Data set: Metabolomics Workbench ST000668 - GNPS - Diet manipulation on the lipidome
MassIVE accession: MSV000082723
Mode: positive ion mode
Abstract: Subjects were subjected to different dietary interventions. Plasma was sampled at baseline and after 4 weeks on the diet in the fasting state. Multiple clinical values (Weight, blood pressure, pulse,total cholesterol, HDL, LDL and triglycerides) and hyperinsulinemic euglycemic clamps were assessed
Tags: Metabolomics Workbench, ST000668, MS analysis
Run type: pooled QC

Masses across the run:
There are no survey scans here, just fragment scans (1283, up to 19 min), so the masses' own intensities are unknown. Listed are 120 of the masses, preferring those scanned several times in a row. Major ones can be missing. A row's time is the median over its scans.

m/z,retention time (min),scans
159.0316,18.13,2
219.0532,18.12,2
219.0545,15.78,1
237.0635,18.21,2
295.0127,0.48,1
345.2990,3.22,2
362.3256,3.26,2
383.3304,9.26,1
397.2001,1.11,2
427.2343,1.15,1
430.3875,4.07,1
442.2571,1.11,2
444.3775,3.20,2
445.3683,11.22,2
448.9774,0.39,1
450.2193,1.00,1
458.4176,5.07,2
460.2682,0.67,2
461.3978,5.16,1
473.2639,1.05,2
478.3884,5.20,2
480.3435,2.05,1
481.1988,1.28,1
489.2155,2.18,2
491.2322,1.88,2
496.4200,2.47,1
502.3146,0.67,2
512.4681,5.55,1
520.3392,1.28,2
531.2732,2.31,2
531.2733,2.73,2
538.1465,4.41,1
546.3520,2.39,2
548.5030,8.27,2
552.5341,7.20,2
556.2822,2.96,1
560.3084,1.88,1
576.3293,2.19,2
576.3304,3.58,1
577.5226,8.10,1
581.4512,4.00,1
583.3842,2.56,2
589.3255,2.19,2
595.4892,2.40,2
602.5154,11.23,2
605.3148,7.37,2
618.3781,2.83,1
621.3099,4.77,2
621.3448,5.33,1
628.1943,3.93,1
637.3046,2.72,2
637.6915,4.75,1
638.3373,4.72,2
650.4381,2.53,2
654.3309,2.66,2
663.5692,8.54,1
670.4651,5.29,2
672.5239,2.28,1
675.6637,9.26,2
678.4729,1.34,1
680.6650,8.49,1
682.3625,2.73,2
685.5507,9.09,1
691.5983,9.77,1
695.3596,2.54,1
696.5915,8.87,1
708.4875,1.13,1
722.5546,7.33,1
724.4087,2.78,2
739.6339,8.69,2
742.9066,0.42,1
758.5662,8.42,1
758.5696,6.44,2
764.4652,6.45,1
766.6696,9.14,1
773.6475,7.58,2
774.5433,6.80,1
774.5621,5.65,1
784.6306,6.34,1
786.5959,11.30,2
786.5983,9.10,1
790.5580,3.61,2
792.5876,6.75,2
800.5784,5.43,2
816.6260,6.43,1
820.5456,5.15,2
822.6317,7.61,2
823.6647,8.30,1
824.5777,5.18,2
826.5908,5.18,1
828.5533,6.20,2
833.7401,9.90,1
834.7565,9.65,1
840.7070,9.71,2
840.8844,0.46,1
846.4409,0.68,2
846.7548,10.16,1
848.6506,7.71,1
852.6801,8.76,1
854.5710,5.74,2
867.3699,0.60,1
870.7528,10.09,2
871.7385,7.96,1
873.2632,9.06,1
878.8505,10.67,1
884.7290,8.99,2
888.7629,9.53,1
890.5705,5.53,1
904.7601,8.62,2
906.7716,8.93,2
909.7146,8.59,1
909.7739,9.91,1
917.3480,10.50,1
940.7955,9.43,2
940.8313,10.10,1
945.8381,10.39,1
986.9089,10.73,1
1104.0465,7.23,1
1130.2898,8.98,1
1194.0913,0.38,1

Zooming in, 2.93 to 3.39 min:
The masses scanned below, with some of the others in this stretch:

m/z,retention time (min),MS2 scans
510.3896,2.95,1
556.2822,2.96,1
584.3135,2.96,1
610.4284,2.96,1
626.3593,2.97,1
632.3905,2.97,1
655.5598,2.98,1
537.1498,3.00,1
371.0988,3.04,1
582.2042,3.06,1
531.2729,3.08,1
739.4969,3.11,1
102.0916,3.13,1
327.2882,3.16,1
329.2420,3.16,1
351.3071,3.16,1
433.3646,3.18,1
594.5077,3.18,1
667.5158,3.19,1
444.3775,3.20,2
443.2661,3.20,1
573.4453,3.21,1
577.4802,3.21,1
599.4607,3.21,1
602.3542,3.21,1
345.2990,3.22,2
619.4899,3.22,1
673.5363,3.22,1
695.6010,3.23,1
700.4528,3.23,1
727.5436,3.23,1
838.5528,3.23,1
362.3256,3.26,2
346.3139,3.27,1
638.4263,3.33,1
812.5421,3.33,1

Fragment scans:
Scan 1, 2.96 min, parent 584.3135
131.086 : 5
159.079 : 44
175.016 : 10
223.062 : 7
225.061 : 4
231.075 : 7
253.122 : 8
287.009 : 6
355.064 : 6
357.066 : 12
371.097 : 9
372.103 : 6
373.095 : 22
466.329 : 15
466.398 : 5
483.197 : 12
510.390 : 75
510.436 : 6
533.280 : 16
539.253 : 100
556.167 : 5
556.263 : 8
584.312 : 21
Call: Losses from the precursor: C2H7N to 539.253. Small ions: 131.086 C10H11+. No confident formula. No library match.

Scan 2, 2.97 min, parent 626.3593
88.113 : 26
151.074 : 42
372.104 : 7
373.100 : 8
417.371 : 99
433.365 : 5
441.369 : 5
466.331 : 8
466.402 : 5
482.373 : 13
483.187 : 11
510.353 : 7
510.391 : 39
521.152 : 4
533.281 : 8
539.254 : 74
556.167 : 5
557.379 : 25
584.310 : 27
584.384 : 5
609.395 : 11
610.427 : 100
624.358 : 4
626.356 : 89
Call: Losses from the precursor: C3H6 to 584.310. Small ions: 88.113 C5H14N+. No confident formula. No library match.

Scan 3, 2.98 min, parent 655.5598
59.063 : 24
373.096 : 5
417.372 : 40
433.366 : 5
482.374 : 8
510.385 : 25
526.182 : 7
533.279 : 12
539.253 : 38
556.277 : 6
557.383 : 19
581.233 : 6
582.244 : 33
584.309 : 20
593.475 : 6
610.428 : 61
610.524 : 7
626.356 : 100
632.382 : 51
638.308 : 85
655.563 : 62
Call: Best ion formula, uncertain: C38H75N2O6+. This ion alone may not settle the call. Some main peaks are unassigned, so the spectrum may be mixed.

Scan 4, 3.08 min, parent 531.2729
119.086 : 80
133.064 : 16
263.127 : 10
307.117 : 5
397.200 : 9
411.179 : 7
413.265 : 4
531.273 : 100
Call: Best ion formula, uncertain: C33H39O6+. This ion alone may not settle the call.
Peak formulas, by exact mass: m/z 531.273 C33H39O6+ precursor | m/z 411.179 C24H27O6+ loss of C9H12 | m/z 397.200 C24H29O5+ loss of C9H10O | m/z 307.117 C16H19O6+ | m/z 263.127 C15H19O4+ | m/z 133.064 C9H9O+ | m/z 119.086 C9H11+

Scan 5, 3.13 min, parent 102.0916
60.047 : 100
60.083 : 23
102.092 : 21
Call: Best ion formula, uncertain: C5H12NO+. Some main peaks are unassigned, so the spectrum may be mixed.

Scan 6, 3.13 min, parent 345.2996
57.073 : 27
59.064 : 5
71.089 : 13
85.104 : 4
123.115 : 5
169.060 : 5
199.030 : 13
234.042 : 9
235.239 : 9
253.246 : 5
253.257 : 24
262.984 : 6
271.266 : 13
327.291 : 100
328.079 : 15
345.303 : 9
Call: Composition C20H41O4+; not identified further. This scan alone may not settle the call.

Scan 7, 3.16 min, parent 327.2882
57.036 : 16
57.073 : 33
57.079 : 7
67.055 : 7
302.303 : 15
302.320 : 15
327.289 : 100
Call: Best ion formula, uncertain: C20H39O3+. This scan alone may not settle the call.

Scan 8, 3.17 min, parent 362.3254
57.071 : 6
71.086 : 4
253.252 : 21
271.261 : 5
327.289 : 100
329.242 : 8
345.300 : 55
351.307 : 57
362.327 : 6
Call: Likely the lipid MG 17:0 (C20H40O4, [M+NH4]+).
Peak formulas, by exact mass: m/z 362.327 C20H44NO4+ precursor | m/z 345.300 C20H41O4+ loss of NH3 | m/z 327.289 C20H39O3+ loss of H2O + NH3 | m/z 271.261 C17H35O2+ loss of C3H9NO2 | m/z 253.252 C17H33O+ | m/z 71.086 C5H11+ | m/z 57.071 C4H9+

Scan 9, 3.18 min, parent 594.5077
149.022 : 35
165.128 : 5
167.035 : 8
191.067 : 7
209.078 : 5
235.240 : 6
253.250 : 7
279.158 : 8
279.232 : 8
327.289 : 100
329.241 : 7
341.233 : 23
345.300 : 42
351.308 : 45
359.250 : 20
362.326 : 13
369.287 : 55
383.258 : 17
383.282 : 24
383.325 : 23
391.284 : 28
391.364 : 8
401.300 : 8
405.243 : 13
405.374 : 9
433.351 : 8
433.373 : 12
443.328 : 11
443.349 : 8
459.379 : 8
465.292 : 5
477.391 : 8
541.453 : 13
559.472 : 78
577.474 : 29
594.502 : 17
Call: Best ion formula, uncertain: C36H68NO5+.
Peak formulas, by exact mass: m/z 594.502 C36H68NO5+ precursor | m/z 559.472 C36H63O4+ loss of H2O + NH3 | m/z 477.391 C30H53O4+ loss of C6H15NO | m/z 405.374 C27H49O2+ loss of C9H19NO3 | m/z 362.326 C20H44NO4+ | m/z 345.300 C20H41O4+ | m/z 341.233 C19H33O5+ | m/z 327.289 C20H39O3+ | m/z 279.232 C18H31O2+ | m/z 279.158 C16H23O4+ | m/z 167.035 C8H7O4+ | m/z 165.128 C11H17O+

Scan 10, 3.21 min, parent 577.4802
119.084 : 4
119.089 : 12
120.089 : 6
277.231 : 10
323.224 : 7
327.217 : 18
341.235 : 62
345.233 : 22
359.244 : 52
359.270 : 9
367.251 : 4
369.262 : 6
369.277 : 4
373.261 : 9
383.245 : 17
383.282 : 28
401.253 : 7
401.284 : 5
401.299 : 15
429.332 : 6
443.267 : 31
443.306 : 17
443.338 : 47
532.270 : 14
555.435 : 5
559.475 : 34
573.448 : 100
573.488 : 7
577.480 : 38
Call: Best ion formula, uncertain: C36H65O5+. This ion alone may not settle the call. Some main peaks are unassigned, so the spectrum may be mixed.

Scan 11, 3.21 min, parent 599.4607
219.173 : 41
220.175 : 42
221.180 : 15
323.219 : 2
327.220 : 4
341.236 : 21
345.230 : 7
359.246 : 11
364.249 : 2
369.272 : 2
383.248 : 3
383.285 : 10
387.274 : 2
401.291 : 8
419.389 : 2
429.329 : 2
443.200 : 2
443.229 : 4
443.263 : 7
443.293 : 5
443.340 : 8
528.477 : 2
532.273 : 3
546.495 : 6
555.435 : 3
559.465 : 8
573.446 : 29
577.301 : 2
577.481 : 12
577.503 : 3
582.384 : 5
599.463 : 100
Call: Best ion formula, uncertain: C36H64NaO5+. This ion alone may not settle the call.

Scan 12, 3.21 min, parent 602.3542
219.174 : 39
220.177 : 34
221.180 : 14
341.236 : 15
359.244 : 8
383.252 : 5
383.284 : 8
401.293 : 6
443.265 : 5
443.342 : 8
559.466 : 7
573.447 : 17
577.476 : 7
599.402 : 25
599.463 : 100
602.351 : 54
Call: Composition C34H49N3NaO5+; not identified further. This scan alone may not settle the call. Some main peaks are unassigned, so the spectrum may be mixed.

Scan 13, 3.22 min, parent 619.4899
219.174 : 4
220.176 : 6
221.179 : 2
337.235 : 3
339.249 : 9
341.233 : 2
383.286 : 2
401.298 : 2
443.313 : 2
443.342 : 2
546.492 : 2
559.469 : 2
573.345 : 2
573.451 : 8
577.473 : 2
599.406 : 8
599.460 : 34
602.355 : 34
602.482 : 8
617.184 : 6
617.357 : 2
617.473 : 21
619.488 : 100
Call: Best ion formula, uncertain: C36H68NaO6+. This ion alone may not settle the call.

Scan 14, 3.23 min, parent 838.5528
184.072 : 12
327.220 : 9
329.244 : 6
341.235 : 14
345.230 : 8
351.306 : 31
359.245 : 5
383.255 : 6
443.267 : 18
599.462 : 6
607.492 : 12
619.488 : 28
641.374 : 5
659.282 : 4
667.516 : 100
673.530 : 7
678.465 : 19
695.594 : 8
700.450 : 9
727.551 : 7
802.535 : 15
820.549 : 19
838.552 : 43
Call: Best ion formula, uncertain: C46H81NO10P+. This scan alone may not settle the call.
Peak formulas, by exact mass: m/z 838.552 C46H81NO10P+ precursor | m/z 820.549 C46H79NO9P+ loss of H2O | m/z 802.535 C46H77NO8P+ loss of 2 H2O | m/z 727.551 C45H75O7+ loss of CH6NO3P | m/z 700.450 C37H67NO9P+ loss of C9H14O | m/z 678.465 C35H69NO9P+ loss of C11H12O | m/z 673.530 C42H74O4P+ loss of C4H7NO6 | m/z 607.492 C37H67O6+ | m/z 383.255 C18H40O6P+ | m/z 351.306 C26H39+ | m/z 184.072 C5H15NO4P+

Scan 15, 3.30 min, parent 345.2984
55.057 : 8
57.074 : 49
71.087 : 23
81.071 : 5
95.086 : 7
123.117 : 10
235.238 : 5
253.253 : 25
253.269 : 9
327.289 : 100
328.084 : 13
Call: Elutes with scan 8, and together they fit one molecule, C20H40O4, as [M+NH4]+ there and [M+H]+ here. That would make the ion C20H41O4+.
Peak formulas, by exact mass: m/z 327.289 C20H39O3+ loss of H2O | m/z 253.253 C17H33O+ loss of C3H8O3 | m/z 123.117 C9H15+ | m/z 95.086 C7H11+

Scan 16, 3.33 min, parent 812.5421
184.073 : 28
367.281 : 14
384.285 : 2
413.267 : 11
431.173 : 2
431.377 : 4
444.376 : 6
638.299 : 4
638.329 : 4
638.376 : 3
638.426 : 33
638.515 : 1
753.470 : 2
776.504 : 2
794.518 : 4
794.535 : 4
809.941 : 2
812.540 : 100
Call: Best ion formula, uncertain: C44H79NO10P+.

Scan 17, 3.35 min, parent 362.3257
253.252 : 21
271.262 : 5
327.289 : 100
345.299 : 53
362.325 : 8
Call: Likely the lipid MG 17:0 (C20H40O4, [M+NH4]+).
Peak formulas, by exact mass: m/z 362.325 C20H44NO4+ precursor | m/z 345.299 C20H41O4+ loss of NH3 | m/z 327.289 C20H39O3+ loss of H2O + NH3 | m/z 271.262 C17H35O2+ loss of C3H9NO2 | m/z 253.252 C17H33O+

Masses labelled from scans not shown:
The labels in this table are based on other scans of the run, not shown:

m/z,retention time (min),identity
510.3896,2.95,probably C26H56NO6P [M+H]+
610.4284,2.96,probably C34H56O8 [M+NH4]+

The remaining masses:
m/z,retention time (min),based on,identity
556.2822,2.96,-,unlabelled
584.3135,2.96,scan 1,unlabelled
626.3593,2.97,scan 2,unlabelled
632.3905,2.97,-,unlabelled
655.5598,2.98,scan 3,tentatively C38H75N2O6+ (the spectrum may be mixed)
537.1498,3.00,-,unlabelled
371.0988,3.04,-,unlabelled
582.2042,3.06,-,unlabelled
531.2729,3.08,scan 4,tentatively C33H39O6+
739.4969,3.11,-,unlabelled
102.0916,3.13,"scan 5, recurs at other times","tentatively C5H12NO+ (the spectrum may be mixed) (perhaps background, or a peak's tail)"
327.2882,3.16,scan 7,tentatively C20H39O3+
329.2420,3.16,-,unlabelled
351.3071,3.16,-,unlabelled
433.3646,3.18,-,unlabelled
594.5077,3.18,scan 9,tentatively C36H68NO5+
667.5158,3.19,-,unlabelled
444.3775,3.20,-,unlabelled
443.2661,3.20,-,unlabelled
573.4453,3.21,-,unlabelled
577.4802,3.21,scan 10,tentatively C36H65O5+ (the spectrum may be mixed)
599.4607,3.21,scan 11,tentatively C36H64NaO5+
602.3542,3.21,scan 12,probably C34H49N3NaO5+ (the spectrum may be mixed)
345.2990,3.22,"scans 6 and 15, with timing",probably [M+H]+ of the molecule that gives 362.3256 (likely MG 17:0)
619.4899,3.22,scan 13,tentatively C36H68NaO6+
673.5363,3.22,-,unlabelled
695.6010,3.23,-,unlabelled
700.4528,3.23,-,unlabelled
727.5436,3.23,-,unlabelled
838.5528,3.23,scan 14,tentatively C46H81NO10P+
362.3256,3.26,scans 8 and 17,"likely MG 17:0, C20H40O4 [M+NH4]+"
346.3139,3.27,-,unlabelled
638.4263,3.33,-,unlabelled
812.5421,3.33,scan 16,tentatively C44H79NO10P+

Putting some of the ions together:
- At 3.26 min, 2 masses probably come from one molecule, likely MG 17:0 (C20H40O4): 362.3256 [M+NH4]+ and 345.2990 [M+H]+.